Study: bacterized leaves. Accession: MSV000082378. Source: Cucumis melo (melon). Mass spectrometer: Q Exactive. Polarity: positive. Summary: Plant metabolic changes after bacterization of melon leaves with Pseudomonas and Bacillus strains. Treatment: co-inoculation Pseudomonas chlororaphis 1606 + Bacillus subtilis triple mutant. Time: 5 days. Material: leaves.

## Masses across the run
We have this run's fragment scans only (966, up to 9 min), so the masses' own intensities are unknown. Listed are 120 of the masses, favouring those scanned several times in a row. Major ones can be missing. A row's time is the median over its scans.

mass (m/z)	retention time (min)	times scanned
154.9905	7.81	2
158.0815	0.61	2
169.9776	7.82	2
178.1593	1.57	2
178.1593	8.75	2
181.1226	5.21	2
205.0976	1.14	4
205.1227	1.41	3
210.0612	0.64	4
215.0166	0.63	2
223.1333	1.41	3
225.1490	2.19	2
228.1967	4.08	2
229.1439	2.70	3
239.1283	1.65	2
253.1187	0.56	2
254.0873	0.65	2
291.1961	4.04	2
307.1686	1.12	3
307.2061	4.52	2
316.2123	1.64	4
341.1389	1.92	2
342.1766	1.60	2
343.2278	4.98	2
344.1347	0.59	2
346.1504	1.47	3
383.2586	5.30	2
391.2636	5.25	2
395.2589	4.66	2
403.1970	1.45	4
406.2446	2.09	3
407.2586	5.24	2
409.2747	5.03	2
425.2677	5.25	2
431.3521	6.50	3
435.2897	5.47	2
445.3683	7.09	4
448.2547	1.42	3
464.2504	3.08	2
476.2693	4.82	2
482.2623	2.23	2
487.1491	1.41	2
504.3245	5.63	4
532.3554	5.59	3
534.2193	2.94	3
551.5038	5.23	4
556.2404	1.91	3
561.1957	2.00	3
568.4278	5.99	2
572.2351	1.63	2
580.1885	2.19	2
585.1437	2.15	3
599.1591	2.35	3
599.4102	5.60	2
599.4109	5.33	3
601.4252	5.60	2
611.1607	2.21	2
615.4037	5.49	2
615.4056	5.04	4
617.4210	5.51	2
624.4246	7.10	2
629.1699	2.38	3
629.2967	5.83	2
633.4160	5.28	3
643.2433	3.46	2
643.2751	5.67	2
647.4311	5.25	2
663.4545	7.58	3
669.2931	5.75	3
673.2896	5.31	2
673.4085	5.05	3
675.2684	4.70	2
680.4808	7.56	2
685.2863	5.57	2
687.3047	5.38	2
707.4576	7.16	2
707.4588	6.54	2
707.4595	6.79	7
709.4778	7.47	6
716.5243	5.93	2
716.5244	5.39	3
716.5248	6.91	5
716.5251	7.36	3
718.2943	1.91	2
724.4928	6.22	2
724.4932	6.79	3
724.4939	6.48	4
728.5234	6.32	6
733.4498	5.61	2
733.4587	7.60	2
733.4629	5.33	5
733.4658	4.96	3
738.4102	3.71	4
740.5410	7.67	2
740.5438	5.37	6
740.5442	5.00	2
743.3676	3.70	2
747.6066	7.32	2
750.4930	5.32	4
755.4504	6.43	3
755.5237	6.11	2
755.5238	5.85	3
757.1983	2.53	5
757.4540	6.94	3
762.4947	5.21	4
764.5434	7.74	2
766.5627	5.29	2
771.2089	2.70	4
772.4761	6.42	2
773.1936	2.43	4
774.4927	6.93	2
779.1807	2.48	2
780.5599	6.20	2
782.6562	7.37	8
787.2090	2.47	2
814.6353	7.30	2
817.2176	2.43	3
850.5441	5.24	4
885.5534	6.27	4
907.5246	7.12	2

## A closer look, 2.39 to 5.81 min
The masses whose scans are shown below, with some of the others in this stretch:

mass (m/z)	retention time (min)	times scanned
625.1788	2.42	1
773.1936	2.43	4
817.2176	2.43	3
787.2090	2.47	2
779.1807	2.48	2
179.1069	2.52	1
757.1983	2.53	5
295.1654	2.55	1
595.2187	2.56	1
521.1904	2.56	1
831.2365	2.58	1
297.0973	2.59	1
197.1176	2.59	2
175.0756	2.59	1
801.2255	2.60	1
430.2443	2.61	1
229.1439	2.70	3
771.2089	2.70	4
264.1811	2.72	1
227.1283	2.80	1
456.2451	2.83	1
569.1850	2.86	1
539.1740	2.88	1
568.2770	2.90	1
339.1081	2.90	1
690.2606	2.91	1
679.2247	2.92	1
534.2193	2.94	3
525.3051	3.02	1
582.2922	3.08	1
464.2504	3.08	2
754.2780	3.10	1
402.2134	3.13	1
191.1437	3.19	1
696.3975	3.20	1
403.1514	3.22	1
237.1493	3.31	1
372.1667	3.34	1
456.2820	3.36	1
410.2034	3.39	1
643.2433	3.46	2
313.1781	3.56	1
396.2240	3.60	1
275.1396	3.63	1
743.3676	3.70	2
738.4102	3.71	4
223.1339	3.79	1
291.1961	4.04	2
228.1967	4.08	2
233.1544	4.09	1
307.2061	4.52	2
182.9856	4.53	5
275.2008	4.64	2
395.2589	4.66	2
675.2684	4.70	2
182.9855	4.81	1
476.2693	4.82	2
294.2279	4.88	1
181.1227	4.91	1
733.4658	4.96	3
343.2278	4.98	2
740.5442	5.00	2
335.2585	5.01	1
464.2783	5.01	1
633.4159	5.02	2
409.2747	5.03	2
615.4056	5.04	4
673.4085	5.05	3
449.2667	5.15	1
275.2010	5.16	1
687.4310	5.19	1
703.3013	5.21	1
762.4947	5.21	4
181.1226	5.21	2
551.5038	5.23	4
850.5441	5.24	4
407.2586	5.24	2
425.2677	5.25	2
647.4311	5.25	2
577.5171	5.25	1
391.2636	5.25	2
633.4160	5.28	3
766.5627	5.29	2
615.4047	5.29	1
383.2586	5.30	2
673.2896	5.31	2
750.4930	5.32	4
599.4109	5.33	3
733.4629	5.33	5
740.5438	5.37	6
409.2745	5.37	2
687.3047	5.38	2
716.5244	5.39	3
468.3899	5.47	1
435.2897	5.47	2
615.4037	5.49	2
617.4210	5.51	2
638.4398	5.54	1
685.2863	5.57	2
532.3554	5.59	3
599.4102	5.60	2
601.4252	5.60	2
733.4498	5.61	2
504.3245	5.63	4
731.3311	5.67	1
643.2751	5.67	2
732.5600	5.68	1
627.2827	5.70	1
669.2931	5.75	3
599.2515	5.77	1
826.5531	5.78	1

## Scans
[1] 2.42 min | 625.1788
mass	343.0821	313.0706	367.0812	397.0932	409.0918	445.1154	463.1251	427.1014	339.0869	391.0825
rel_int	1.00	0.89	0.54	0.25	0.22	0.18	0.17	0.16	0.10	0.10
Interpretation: Ion formula C28H33O16+; adduct and structure open. Estimated probability 1.00. Class: Flavonoids.
Assigned peaks:
313.0706: C17H13O6+
339.0869: C19H15O6+
343.0821: C18H15O7+
367.0812: C20H15O7+
397.0932: C21H17O8+
427.1014: C22H19O9+
445.1154: C22H21O10+
463.1251: C22H23O11+

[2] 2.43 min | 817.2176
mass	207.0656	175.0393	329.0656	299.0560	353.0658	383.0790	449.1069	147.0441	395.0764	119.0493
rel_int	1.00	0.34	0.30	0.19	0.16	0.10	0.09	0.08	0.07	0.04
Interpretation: Tentatively 7-O-(6-sinapoylglucosyl)isoorientin, COc1cc(C=CC(=O)OCC2OC(Oc3cc4oc(-c5ccc(O)c(O)c5)cc(=O)c4c(O)c3C3OC(CO)C(O)C(O)C3O)C(O)C(O)C2O)cc(OC)c1O or a related isomer (C38H40O20, [M+H]+). Estimated probability 0.53. Class: Flavonoids.
Ranked candidates for C38H40O20 [M+H]+:
7-O-(6-sinapoylglucosyl)isoorientin, COc1cc(C=CC(=O)OCC2OC(Oc3cc4oc(-c5ccc(O)c(O)c5)cc(=O)c4c(O)c3C3OC(CO)C(O)C(O)C3O)C(O)C(O)C2O)cc(OC)c1O (0.27)
not listed (0.73)
Assigned peaks:
119.0493: C8H7O+
147.0441: C9H7O2+
175.0393: C10H7O3+
207.0656: C11H11O4+
299.0560: C16H11O6+
329.0656: C17H13O7+
353.0658: C19H13O7+
395.0764: C21H15O8+
449.1069: C21H21O11+

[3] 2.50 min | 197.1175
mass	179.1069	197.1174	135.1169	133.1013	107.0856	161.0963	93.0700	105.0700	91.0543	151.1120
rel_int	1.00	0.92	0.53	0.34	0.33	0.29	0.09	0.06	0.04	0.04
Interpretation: Loliolide, C11H16O3, [M+H]+, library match (level 2). SMILES CC1(C)CC(O)CC2(C)OC(=O)C=C12.
Assigned peaks:
91.0543: C7H7+
93.0700: C7H9+
105.0700: C8H9+ (loss of C3H8O3)
107.0856: C8H11+ (loss of C3H6O3)
133.1013: C10H13+ (loss of CH2O2 + H2O)
135.1169: C10H15+ (loss of CH2O3)
151.1120: C10H15O+ (loss of CH2O2)
161.0963: C11H13O+ (loss of 2 H2O)
179.1069: C11H15O2+ (loss of H2O)
197.1174: C11H17O3+ precursor

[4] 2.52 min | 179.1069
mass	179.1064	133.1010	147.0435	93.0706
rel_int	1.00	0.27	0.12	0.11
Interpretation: Elutes with scan 3, and together they fit one molecule, C11H16O3, as [M+H]+ there and [M+H-H2O]+ here. So this ion is probably C11H15O2+.
Assigned peaks:
93.0706: C7H9+ (loss of C4H6O2)
133.1010: C10H13+ (loss of CH2O2)
179.1064: C11H15O2+ precursor

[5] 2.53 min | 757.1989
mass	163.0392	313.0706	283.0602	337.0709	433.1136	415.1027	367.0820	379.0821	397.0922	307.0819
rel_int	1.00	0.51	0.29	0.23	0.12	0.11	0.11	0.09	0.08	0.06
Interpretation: Tentatively O=C(C=Cc1ccc(O)c(O)c1)OCC1OC(OC2C(c3c(O)cc4oc(-c5ccc(O)cc5)cc(=O)c4c3O)OC(CO)C(O)C2O)C(O)C(O)C1O or a related isomer (C36H36O18, [M+H]+). Estimated probability 0.53.
Ranked candidates for C36H36O18 [M+H]+:
O=C(C=Cc1ccc(O)c(O)c1)OCC1OC(OC2C(c3c(O)cc4oc(-c5ccc(O)cc5)cc(=O)c4c3O)OC(CO)C(O)C2O)C(O)C(O)C1O (0.23)
Isovitexin 7-O-(6'''-caffeoyl)-glucopyranoside, O=C(C=Cc1ccc(O)c(O)c1)OCC1OC(Oc2cc3oc(-c4ccc(O)cc4)cc(=O)c3c(O)c2C2OC(CO)C(O)C(O)C2O)C(O)C(O)C1O (0.08)
not listed (0.69)
Assigned peaks:
163.0392: C9H7O3+
283.0602: C16H11O5+
307.0819: C15H15O7+
313.0706: C17H13O6+
337.0709: C19H13O6+
367.0820: C20H15O7+
379.0821: C21H15O7+
397.0922: C21H17O8+
415.1027: C21H19O9+
433.1136: C21H21O10+

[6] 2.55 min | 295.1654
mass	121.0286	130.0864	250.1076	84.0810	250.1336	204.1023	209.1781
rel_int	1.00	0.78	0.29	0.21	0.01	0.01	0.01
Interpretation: Formula only (level 4): C15H22N2O4, [M+H]+.
Assigned peaks:
84.0810: C5H10N+
121.0286: C7H5O2+
130.0864: C6H12NO2+
250.1076: C13H16NO4+ (loss of C2H7N)

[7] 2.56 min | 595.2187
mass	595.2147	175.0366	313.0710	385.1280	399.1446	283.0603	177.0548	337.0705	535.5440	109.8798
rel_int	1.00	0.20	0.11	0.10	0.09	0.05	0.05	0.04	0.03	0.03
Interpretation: Tentative formulas, best first: C30H37ClN2NaO7+ 0.08.

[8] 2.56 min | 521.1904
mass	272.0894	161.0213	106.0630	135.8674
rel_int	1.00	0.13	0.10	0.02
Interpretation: Ion formula C26H30N2NaO8+; adduct and structure open. Estimated probability 0.97.
Assigned peaks:
106.0630: C5H9NNa+
161.0213: C7H6NaO3+
272.0894: C13H15NNaO4+

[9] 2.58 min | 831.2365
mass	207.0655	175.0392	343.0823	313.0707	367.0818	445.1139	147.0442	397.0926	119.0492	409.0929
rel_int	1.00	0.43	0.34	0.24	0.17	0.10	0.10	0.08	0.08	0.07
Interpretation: Ion C39H43O20+, likely [M+H]+ of C39H42O20; structure open. Estimated probability 1.00. Class: Flavonoids.
Ranked candidates for C39H42O20 [M+H]+:
7-O-(6-sinapoylglucosyl)isoscoparin, COc1cc(-c2cc(=O)c3c(O)c(C4OC(CO)C(O)C(O)C4O)c(OC4OC(COC(=O)C=Cc5cc(OC)c(O)c(OC)c5)C(O)C(O)C4O)cc3o2)ccc1O (0.22)
COc1cc(-c2cc(=O)c3c(O)c(C4OC(CO)C(O)C(O)C4OC4OC(COC(=O)C=Cc5cc(OC)c(O)c(OC)c5)C(O)C(O)C4O)c(O)cc3o2)ccc1O (in silico) (0.12)
not listed (0.66)
Assigned peaks:
119.0492: C8H7O+
147.0442: C9H7O2+
175.0392: C10H7O3+
207.0655: C11H11O4+
313.0707: C17H13O6+
343.0823: C18H15O7+
367.0818: C20H15O7+
397.0926: C21H17O8+
409.0929: C22H17O8+
445.1139: C22H21O10+

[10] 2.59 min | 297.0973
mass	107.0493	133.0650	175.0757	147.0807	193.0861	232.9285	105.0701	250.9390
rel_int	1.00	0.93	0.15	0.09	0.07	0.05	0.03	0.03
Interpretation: Ion formula C14H17O7+; adduct and structure open. Estimated probability 0.95.
Assigned peaks:
107.0493: C7H7O+
133.0650: C9H9O+
147.0807: C10H11O+
175.0757: C11H11O2+
193.0861: C11H13O3+

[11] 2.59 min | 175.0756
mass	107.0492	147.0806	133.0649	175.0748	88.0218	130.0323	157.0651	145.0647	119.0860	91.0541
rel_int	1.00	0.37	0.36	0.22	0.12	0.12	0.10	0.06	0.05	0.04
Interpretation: Ion formula C11H11O2+; adduct and structure open. Estimated probability 1.00.
Assigned peaks:
107.0492: C7H7O+ (loss of C4H4O)
119.0860: C9H11+ (loss of C2O2)
133.0649: C9H9O+ (loss of C2H2O)
145.0647: C10H9O+ (loss of CH2O)
147.0806: C10H11O+ (loss of CO)
157.0651: C11H9O+ (loss of H2O)
175.0748: C11H11O2+ precursor

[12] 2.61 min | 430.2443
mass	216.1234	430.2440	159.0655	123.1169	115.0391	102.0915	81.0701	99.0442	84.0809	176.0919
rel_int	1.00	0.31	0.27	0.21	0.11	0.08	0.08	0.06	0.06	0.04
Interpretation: Ion formula C21H36NO8+; adduct and structure open. Estimated probability 0.99. Class: Carboxylic acids and derivatives.
Assigned peaks:
81.0701: C6H9+
84.0809: C5H10N+
99.0442: C5H7O2+
102.0915: C5H12NO+
115.0391: C5H7O3+
123.1169: C9H15+
159.0655: C7H11O4+
176.0919: C7H14NO4+
216.1234: C10H18NO4+
430.2440: C21H36NO8+ precursor

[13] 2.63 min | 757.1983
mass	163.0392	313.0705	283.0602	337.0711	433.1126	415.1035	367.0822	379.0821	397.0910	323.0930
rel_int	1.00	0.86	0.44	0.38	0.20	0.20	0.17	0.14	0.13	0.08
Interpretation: Tentatively O=C(C=Cc1ccc(O)c(O)c1)OCC1OC(OC2C(c3c(O)cc4oc(-c5ccc(O)cc5)cc(=O)c4c3O)OC(CO)C(O)C2O)C(O)C(O)C1O or a related isomer (C36H36O18, [M+H]+). Estimated probability 0.53. Class: Flavonoids.
Ranked candidates for C36H36O18 [M+H]+:
O=C(C=Cc1ccc(O)c(O)c1)OCC1OC(OC2C(c3c(O)cc4oc(-c5ccc(O)cc5)cc(=O)c4c3O)OC(CO)C(O)C2O)C(O)C(O)C1O (0.23)
Isovitexin 7-O-(6'''-caffeoyl)-glucopyranoside, O=C(C=Cc1ccc(O)c(O)c1)OCC1OC(Oc2cc3oc(-c4ccc(O)cc4)cc(=O)c3c(O)c2C2OC(CO)C(O)C(O)C2O)C(O)C(O)C1O (0.08)
not listed (0.69)
Assigned peaks:
163.0392: C9H7O3+
283.0602: C16H11O5+
313.0705: C17H13O6+
323.0930: C19H15O5+
337.0711: C19H13O6+
367.0822: C20H15O7+
379.0821: C21H15O7+
397.0910: C21H17O8+
415.1035: C21H19O9+
433.1126: C21H21O10+

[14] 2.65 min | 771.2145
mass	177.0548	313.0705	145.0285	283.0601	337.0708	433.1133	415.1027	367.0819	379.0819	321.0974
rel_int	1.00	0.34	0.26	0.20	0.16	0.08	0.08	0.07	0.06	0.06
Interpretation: Ion formula C37H39O18+; adduct and structure open. Estimated probability 1.00. Class: Flavonoids.
Assigned peaks:
145.0285: C9H5O2+
177.0548: C10H9O3+
283.0601: C16H11O5+
313.0705: C17H13O6+
321.0974: C16H17O7+
337.0708: C19H13O6+
367.0819: C20H15O7+
379.0819: C21H15O7+
415.1027: C21H19O9+
433.1133: C21H21O10+

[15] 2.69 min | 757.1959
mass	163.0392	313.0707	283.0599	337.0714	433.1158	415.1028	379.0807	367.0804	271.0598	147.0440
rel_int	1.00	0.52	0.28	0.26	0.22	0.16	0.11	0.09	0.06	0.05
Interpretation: Tentatively O=C(C=Cc1ccc(O)c(O)c1)OCC1OC(OC2C(c3c(O)cc4oc(-c5ccc(O)cc5)cc(=O)c4c3O)OC(CO)C(O)C2O)C(O)C(O)C1O or a related isomer (C36H36O18, [M+H]+). Estimated probability 0.53. Class: Flavonoids.
Ranked candidates for C36H36O18 [M+H]+:
O=C(C=Cc1ccc(O)c(O)c1)OCC1OC(OC2C(c3c(O)cc4oc(-c5ccc(O)cc5)cc(=O)c4c3O)OC(CO)C(O)C2O)C(O)C(O)C1O (0.23)
Isovitexin 7-O-(6'''-caffeoyl)-glucopyranoside, O=C(C=Cc1ccc(O)c(O)c1)OCC1OC(Oc2cc3oc(-c4ccc(O)cc4)cc(=O)c3c(O)c2C2OC(CO)C(O)C(O)C2O)C(O)C(O)C1O (0.08)
not listed (0.69)
Assigned peaks:
147.0440: C9H7O2+
163.0392: C9H7O3+
271.0598: C15H11O5+
283.0599: C16H11O5+
313.0707: C17H13O6+
337.0714: C19H13O6+
367.0804: C20H15O7+
379.0807: C21H15O7+
415.1028: C21H19O9+

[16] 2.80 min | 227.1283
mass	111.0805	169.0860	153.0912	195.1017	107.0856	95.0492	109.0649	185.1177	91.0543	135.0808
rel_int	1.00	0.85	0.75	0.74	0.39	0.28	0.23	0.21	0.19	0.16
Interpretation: Ion C12H19O4+, likely [M+H]+ of C12H18O4; structure open. Estimated probability 0.96. Class: Keto acids and derivatives.
Assigned peaks:
91.0543: C7H7+
95.0492: C6H7O+
107.0856: C8H11+
109.0649: C7H9O+
111.0805: C7H11O+
135.0808: C9H11O+ (loss of C3H8O3)
153.0912: C9H13O2+ (loss of C3H6O2)
169.0860: C9H13O3+ (loss of C3H6O)
185.1177: C10H17O3+ (loss of C2H2O)
195.1017: C11H15O3+ (loss of CH4O)

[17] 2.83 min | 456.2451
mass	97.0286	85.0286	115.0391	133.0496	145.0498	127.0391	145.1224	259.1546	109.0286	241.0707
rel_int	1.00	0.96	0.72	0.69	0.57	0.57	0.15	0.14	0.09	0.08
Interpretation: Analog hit: 3-Hexenylvicianoside | CCC=CCCOC1OC(COC2OCC(O)C(O)C2O)C(O)C(O)C1O | [M+NH4]+ | delta +44.0262 | +C2H4O. Formula C19H34O11, [M+NH4]+. The formula is firmer than the structure.
Assigned peaks:
85.0286: C4H5O2+
97.0286: C5H5O2+
109.0286: C6H5O2+
115.0391: C5H7O3+
127.0391: C6H7O3+
133.0496: C5H9O4+
145.0498: C6H9O4+
145.1224: C8H17O2+
241.0707: C11H13O6+
259.1546: C13H23O5+

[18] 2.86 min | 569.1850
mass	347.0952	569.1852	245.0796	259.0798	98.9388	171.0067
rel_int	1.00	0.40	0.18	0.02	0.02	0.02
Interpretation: Ion C24H34NaO14+, likely [M+Na]+ of C24H34O14; structure open. Estimated probability 0.99.
Assigned peaks:
245.0796: C12H14NaO4+
347.0952: C12H20NaO10+
569.1852: C24H34NaO14+ precursor

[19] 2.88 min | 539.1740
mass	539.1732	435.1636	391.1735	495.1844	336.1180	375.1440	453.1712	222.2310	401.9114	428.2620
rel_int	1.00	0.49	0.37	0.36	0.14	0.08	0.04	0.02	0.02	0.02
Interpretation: Ion C23H32NaO13+, likely [M+Na]+ of C23H32O13; structure open. This ion alone may not settle the call. Estimated probability 0.92.
Assigned peaks:
336.1180: C15H21NaO7+•
375.1440: C20H23O7+
391.1735: C19H28NaO7+
495.1844: C22H32NaO11+ (loss of CO2)
539.1732: C23H32NaO13+ precursor

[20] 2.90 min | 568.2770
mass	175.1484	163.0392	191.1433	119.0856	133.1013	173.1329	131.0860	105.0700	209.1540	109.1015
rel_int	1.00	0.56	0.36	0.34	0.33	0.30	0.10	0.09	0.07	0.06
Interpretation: Ion C28H42NO11+, likely [M+NH4]+ of C28H38O11; structure open. Estimated probability 0.98.
Ranked candidates for C28H38O11 [M+NH4]+:
CC(C=CC1(O)C(C)CC(=O)CC1(C)C)OC1OC(COC(=O)C=Cc2ccc(O)c(O)c2)C(O)C(O)C1O (0.17)
not listed (0.83)
Assigned peaks:
105.0700: C8H9+
109.1015: C8H13+
119.0856: C9H11+
131.0860: C10H11+
133.1013: C10H13+
163.0392: C9H7O3+
173.1329: C13H17+
175.1484: C13H19+
191.1433: C13H19O+
209.1540: C13H21O2+

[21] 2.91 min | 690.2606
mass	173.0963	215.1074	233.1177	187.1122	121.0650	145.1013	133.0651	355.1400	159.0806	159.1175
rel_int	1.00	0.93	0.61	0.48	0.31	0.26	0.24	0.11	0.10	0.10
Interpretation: Tentative formulas, best first: C30H44NO17+ 0.85. If right, neutral C30H40O17, [M+NH4]+. Assuming C30H44NO17+: assigned ions: 355.1400 C17H23O8+, 233.1177 C14H17O3+, 215.1074 C14H15O2+, 187.1122 C13H15O+, 173.0963 C12H13O+, 159.1175 C12H15+, 159.0806 C11H11O+, 145.1013 C11H13+, 133.0651 C9H9O+, 121.0650 C8H9O+.

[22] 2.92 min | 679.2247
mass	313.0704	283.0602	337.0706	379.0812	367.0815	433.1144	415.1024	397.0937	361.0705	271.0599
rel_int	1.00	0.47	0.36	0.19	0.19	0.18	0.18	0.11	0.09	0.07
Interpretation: Ion C32H39O16+, likely [M+H]+ of C32H38O16; structure open. Estimated probability 0.99.
Assigned peaks:
271.0599: C15H11O5+
283.0602: C16H11O5+
313.0704: C17H13O6+
337.0706: C19H13O6+
361.0705: C21H13O6+
367.0815: C20H15O7+
379.0812: C21H15O7+
397.0937: C21H17O8+
415.1024: C21H19O9+
433.1144: C21H21O10+

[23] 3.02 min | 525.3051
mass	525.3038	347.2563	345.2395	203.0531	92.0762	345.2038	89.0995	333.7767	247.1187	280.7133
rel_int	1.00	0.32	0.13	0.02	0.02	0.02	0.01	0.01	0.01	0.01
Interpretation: Ion C26H46NaO9+, likely [M+Na]+ of C26H46O9; structure open. Estimated probability 0.96.
Assigned peaks:
203.0531: C6H12NaO6+
247.1187: C11H19O6+
345.2038: C19H30NaO4+
345.2395: C20H34NaO3+
347.2563: C20H36NaO3+
525.3038: C26H46NaO9+ precursor

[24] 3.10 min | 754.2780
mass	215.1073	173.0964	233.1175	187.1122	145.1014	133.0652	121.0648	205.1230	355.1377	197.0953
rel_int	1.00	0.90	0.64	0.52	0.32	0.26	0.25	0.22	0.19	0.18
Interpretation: Tentative formulas, best first: C31H48NO20+ 0.86. If right, neutral C31H44O20, [M+NH4]+. Assuming C31H48NO20+: assigned ions: 355.1377 C17H23O8+, 233.1175 C14H17O3+, 215.1073 C14H15O2+, 205.1230 C13H17O2+, 187.1122 C13H15O+, 173.0964 C12H13O+, 145.1014 C11H13+, 133.0652 C9H9O+, 121.0648 C8H9O+.

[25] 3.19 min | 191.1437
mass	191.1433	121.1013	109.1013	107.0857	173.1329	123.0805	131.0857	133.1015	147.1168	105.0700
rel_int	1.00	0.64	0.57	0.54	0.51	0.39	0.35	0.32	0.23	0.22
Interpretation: Ion formula C13H19O+; adduct and structure open. Estimated probability 1.00.
Ranked candidates for C13H18O [M+H]+:
4-(2,6,6-trimethylcyclohex-2-en-1-ylidene)but-3-en-2-one, CC(=O)C=C=C1C(C)=CCCC1(C)C (0.25)
4-(6,6-dimethyl-2-bicyclo[3.1.1]hept-2-enyl)but-3-en-2-one, CC(=O)C=CC1=CCC2CC1C2(C)C (0.07)
6,10-dimethylundeca-3,5,7,9-tetraen-2-one, CC(=O)C=CC=C(C)C=CC=C(C)C (0.04)
CC(=O)C=CC1=C(C)CC2C1C2(C)C (0.04)
not listed (0.60)
Assigned peaks:
105.0700: C8H9+ (loss of C5H10O)
107.0857: C8H11+ (loss of C5H8O)
109.1013: C8H13+ (loss of C5H6O)
121.1013: C9H13+ (loss of C4H6O)
123.0805: C8H11O+ (loss of C5H8)
131.0857: C10H11+ (loss of C3H8O)
133.1015: C10H13+ (loss of C3H6O)
147.1168: C11H15+ (loss of C2H4O)
173.1329: C13H17+ (loss of H2O)
191.1433: C13H19O+ precursor

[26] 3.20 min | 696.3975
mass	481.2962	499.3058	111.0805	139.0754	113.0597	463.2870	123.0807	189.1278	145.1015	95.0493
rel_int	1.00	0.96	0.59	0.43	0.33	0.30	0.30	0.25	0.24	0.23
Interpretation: [M+NH4]+ of C36H54O12. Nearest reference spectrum arvenin III, CC(C)(O)C=CC(=O)C(C)(O)C1C(O)CC2(C)C3CC=C4C(CC(OC5OC(CO)C(O)C(O)C5O)C(=O)C4(C)C)C3(C)C(=O)CC12C; the fit is partial, so an isomer is as likely.
Assigned peaks:
95.0493: C6H7O+
111.0805: C7H11O+
113.0597: C6H9O2+
123.0807: C8H11O+
139.0754: C8H11O2+
145.1015: C11H13+
189.1278: C13H17O+
499.3058: C30H43O6+

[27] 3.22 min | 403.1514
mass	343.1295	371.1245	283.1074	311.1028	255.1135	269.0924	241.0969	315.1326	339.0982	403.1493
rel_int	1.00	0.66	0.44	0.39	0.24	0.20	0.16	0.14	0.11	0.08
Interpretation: Ion C20H23N2O7+, likely [M+H]+ of C20H22N2O7; structure open. Estimated probability 0.92.
Assigned peaks:
241.0969: C14H13N2O2+
255.1135: C15H15N2O2+
269.0924: C15H13N2O3+
283.1074: C16H15N2O3+
311.1028: C17H15N2O4+ (loss of C3H8O3)
339.0982: C18H15N2O5+
343.1295: C18H19N2O5+ (loss of C2H4O2)
371.1245: C19H19N2O6+ (loss of CH4O)
403.1493: C20H23N2O7+ precursor

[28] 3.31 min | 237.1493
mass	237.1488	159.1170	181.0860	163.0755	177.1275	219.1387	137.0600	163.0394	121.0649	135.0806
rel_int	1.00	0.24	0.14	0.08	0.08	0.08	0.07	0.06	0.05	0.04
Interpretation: Ion formula C14H21O3+; adduct and structure open. Estimated probability 1.00.
Assigned peaks:
121.0649: C8H9O+
135.0806: C9H11O+
137.0600: C8H9O2+
159.1170: C12H15+ (loss of C2H6O3)
163.0755: C10H11O2+ (loss of C4H10O)
177.1275: C12H17O+ (loss of C2H4O2)
181.0860: C10H13O3+ (loss of C4H8)
219.1387: C14H19O2+ (loss of H2O)
237.1488: C14H21O3+ precursor

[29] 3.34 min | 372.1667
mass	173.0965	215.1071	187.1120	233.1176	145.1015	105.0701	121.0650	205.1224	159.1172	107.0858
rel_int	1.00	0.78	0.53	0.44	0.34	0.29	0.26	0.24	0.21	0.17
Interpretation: Ion C17H26NO8+, likely [M+NH4]+ of C17H22O8; structure open. Estimated probability 0.97.
Assigned peaks:
105.0701: C8H9+
107.0858: C8H11+
121.0650: C8H9O+
145.1015: C11H13+
159.1172: C12H15+
173.0965: C12H13O+
187.1120: C13H15O+
205.1224: C13H17O2+
215.1071: C14H15O2+
233.1176: C14H17O3+

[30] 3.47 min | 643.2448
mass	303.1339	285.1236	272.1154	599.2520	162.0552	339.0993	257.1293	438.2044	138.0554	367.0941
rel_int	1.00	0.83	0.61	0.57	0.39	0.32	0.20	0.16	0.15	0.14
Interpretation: By mass alone: 138.0554 C7H8NO2+.

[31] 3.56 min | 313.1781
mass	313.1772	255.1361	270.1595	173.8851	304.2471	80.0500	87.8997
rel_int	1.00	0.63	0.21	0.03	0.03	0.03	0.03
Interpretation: Tentative composition C18H26NaO3+. This ion alone may not settle the call. Estimated probability 0.89.
Assigned peaks:
255.1361: C15H20NaO2+ (loss of C3H6O)
270.1595: C16H23NaO2+•
313.1772: C18H26NaO3+ precursor

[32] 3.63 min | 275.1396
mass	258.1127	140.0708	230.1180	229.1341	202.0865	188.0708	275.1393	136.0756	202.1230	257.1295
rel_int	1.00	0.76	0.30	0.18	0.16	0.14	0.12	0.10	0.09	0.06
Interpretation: Ion formula C15H19N2O3+; adduct and structure open. Estimated probability 0.98.
Assigned peaks:
136.0756: C8H10NO+
140.0708: C7H10NO2+
188.0708: C11H10NO2+ (loss of C4H9NO)
202.0865: C12H12NO2+ (loss of C3H7NO)
202.1230: C13H16NO+ (loss of C2H3NO2)
229.1341: C14H17N2O+ (loss of CH2O2)
230.1180: C14H16NO2+ (loss of CH3NO)
257.1295: C15H17N2O2+ (loss of H2O)
258.1127: C15H16NO3+ (loss of NH3)
275.1393: C15H19N2O3+ precursor

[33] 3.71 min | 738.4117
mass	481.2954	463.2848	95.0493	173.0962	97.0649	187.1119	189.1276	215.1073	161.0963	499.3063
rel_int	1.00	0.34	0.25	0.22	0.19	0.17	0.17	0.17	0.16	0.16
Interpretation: Likely Cucurbitacin B 2-O-beta-D-glucoside, CC(=O)OC(C)(C)C=CC(=O)C(C)(O)C1C(O)CC2(C)C3CC=C4C(CC(OC5OC(CO)C(O)C(O)C5O)C(=O)C4(C)C)C3(C)C(=O)CC12C or a close isomer (C38H56O13, [M+NH4]+). Estimated probability 0.71. Class: Steroids and steroid derivatives.
Assigned peaks:
95.0493: C6H7O+
97.0649: C6H9O+
161.0963: C11H13O+
173.0962: C12H13O+
187.1119: C13H15O+
189.1276: C13H17O+
215.1073: C14H15O2+
481.2954: C30H41O5+
499.3063: C30H43O6+

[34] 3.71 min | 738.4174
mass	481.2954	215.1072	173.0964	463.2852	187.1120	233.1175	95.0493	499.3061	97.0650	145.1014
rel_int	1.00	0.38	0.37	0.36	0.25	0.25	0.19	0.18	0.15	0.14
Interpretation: By mass alone: 145.1014 C11H13+, 97.0650 C6H9O+, 95.0493 C6H7O+.

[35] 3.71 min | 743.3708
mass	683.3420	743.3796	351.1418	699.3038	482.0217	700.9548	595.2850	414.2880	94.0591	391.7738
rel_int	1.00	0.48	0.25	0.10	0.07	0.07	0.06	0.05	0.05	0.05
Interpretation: Comes out with scan 33, and together they fit one molecule, C38H56O13, as [M+NH4]+ there and [M+Na]+ here. Without that clue: Tentative composition C36H56NO15+. What was isolated is the M+1 isotope of that ion.

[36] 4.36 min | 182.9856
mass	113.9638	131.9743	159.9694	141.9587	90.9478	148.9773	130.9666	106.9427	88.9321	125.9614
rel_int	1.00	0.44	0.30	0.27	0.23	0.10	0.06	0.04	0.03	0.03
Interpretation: Reads as inorganic or metal-containing ion. Estimated probability 0.80.

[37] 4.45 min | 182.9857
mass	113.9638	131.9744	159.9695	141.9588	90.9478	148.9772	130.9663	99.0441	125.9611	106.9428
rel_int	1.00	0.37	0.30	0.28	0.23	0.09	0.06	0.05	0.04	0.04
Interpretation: Reads as inorganic or metal-containing ion. Estimated probability 0.80.

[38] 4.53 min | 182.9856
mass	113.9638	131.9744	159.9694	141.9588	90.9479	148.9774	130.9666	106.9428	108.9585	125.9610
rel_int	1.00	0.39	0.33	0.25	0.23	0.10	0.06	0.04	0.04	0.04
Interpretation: Reads as inorganic or metal-containing ion. Estimated probability 0.80.

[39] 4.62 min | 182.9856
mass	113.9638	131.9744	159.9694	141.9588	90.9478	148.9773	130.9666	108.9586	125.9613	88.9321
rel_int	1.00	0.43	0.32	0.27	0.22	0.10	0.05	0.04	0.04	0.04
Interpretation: Likely iron adduct ion: FeC5H7N2O2+. Estimated probability 0.91.

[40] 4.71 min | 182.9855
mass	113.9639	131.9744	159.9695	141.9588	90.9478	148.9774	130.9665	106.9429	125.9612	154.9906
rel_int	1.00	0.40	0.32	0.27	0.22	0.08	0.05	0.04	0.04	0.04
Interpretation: Reads as inorganic or metal-containing ion. Estimated probability 0.80.

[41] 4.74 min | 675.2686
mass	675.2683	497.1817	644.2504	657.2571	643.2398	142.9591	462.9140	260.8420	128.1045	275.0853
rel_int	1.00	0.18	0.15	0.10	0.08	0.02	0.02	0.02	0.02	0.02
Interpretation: Precursor loses H2O to 657.2571. Tentative formulas, best first: C38H40N2NaO8+ 0.76. If right, neutral C38H40N2O8, [M+Na]+. Assuming C38H40N2NaO8+: fragments: 657.2571 C38H38N2NaO7+, 643.2398 C37H36N2NaO7+.

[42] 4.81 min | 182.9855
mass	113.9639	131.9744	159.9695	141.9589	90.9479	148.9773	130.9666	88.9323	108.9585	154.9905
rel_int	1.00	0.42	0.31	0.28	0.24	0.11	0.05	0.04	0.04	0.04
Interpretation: Likely iron adduct ion: FeC5H7N2O2+. Estimated probability 0.91.

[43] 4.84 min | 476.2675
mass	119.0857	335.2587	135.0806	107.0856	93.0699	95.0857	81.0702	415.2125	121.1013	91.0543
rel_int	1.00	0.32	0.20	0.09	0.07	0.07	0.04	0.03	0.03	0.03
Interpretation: By mass alone: 135.0806 C9H11O+, 119.0857 C9H11+, 107.0856 C8H11+, 95.0857 C7H11+, 93.0699 C7H9+. Tentative formulas, best first: C23H42NO7S+ 0.12.

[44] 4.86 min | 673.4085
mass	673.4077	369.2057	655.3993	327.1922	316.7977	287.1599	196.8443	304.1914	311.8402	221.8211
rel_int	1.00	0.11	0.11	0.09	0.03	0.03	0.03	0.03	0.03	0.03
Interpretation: Precursor loses H2O to 655.3993. Tentative formulas, best first: C34H61N2O9S+ 0.10.

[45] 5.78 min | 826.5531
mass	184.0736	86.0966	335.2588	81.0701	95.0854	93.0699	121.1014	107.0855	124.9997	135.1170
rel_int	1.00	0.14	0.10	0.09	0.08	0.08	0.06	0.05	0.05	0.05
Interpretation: By mass alone: 121.1014 C9H13+, 107.0855 C8H11+, 95.0854 C7H11+, 93.0699 C7H9+, 86.0966 C5H12N+, 81.0701 C6H9+.

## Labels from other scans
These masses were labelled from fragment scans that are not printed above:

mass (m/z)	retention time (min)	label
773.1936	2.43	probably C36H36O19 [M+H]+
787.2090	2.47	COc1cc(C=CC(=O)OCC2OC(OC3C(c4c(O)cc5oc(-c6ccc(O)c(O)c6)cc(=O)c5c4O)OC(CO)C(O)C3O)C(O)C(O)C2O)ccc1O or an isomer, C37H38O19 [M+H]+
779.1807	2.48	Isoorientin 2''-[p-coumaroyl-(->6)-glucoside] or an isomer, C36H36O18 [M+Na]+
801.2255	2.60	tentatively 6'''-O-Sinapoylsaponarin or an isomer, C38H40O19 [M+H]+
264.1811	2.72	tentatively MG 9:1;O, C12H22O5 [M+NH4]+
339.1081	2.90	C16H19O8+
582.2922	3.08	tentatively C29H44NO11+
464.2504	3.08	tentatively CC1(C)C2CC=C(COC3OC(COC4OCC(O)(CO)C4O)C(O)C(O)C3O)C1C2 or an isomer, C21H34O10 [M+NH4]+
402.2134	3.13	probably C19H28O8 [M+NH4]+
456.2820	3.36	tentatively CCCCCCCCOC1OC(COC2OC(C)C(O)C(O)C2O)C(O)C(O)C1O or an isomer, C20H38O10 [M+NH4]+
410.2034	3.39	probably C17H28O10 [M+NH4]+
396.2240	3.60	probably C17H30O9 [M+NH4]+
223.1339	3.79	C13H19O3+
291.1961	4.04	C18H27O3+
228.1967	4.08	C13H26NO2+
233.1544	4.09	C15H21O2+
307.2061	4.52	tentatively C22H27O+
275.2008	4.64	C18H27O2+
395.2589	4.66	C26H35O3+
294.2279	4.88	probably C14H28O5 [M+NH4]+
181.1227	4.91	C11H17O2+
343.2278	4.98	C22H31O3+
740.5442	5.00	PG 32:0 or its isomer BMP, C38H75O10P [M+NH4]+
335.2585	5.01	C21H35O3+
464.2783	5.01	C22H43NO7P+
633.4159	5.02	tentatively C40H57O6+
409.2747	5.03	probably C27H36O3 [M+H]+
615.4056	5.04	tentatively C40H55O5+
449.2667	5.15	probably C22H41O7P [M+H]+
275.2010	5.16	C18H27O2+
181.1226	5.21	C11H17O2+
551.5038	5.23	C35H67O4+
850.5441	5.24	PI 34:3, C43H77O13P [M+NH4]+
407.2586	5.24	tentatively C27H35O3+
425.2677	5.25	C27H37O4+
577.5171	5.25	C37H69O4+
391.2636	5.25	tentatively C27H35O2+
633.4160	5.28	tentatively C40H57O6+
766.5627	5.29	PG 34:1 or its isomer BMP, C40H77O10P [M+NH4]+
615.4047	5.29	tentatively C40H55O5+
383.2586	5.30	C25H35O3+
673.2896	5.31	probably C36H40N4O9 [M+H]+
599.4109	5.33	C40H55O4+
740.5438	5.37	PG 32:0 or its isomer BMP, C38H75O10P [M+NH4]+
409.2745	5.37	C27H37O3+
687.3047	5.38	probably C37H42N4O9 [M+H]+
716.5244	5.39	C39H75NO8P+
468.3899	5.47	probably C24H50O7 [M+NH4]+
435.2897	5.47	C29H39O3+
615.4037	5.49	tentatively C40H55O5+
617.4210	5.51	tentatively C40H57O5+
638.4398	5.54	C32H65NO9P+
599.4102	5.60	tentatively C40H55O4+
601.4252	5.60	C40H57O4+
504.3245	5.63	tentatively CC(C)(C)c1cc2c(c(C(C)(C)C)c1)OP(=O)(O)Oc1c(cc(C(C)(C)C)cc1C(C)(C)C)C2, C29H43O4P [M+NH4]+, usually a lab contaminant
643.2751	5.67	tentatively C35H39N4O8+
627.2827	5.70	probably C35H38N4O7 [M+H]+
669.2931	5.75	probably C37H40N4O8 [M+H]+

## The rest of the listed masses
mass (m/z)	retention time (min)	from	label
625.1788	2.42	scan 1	C28H33O16+
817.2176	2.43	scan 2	tentatively 7-O-(6-sinapoylglucosyl)isoorientin or an isomer, C38H40O20 [M+H]+
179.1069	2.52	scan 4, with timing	probably [M+H-H2O]+ of the molecule that gives 197.1176 (putatively Loliolide)
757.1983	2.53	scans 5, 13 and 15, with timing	tentatively O=C(C=Cc1ccc(O)c(O)c1)OCC1OC(OC2C(c3c(O)cc4oc(-c5ccc(O)cc5)cc(=O)c4c3O)OC(CO)C(O)C2O)C(O)C(O)C1O or an isomer, C36H36O18 [M+H]+, though it may just be [M+H]+ of the molecule that gives 779.1807 (C36H36O18)
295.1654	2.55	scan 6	probably C15H22N2O4 [M+H]+
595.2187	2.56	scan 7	no label
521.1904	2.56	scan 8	C26H30N2NaO8+
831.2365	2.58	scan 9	probably C39H42O20 [M+H]+
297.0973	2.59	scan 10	C14H17O7+
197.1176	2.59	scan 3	putatively Loliolide, C11H16O3 [M+H]+
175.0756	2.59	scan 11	C11H11O2+
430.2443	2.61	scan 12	C21H36NO8+
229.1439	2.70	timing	probably [M+H-H2O]+ of the molecule that gives 264.1811 (tentatively MG 9:1;O)
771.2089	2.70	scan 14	C37H39O18+
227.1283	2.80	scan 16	probably C12H18O4 [M+H]+
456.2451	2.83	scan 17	probably C19H34O11 [M+NH4]+
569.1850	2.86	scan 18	probably C24H34O14 [M+Na]+
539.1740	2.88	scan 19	probably C23H32O13 [M+Na]+
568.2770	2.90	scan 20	probably C28H38O11 [M+NH4]+
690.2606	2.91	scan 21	no label
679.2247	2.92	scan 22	probably C32H38O16 [M+H]+
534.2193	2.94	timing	probably [M+NH4]+ of the molecule that gives 539.1740 (C23H32O13)
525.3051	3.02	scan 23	probably C26H46O9 [M+Na]+
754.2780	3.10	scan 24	no label
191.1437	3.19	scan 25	C13H19O+
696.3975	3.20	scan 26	tentatively arvenin III or an isomer, C36H54O12 [M+NH4]+
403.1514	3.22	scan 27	probably C20H22N2O7 [M+H]+
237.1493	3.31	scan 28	C14H21O3+
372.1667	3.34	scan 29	probably C17H22O8 [M+NH4]+
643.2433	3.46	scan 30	no label
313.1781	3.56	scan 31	tentatively C18H26NaO3+
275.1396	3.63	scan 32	C15H19N2O3+
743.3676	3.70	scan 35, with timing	probably [M+Na]+ of the molecule that gives 738.4102 (likely Cucurbitacin B 2-O-beta-D-glucoside or an isomer)
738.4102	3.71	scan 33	likely Cucurbitacin B 2-O-beta-D-glucoside or an isomer, C38H56O13 [M+NH4]+
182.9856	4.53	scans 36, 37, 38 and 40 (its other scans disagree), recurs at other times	probably an inorganic or metal-containing ion (perhaps background, or a peak's tail)
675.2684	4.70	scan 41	no label
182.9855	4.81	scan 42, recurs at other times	probably an iron adduct ion (perhaps background, or a peak's tail)
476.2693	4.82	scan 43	no label
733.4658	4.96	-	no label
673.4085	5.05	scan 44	no label
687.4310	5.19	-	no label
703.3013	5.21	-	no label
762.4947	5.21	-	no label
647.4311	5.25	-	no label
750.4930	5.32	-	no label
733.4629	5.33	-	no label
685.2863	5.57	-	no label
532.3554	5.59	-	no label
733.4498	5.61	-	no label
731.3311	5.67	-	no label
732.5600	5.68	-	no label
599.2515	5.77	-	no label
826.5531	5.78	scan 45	no label

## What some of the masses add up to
- At 2.59 min, 2 masses probably come from one molecule, putatively Loliolide (C11H16O3): 197.1176 [M+H]+ and 179.1069 [M+H-H2O]+.
- At 2.72 min, 2 masses probably come from one molecule, tentatively MG 9:1;O (C12H22O5): 264.1811 [M+NH4]+ and 229.1439 [M+H-H2O]+.
- At 2.88 min, 2 masses probably come from one molecule, C23H32O13: 539.1740 [M+Na]+ and 534.2193 [M+NH4]+.
- At 3.71 min, 2 masses probably come from one molecule, likely Cucurbitacin B 2-O-beta-D-glucoside or an isomer (C38H56O13): 738.4102 [M+NH4]+ and 743.3676 [M+Na]+.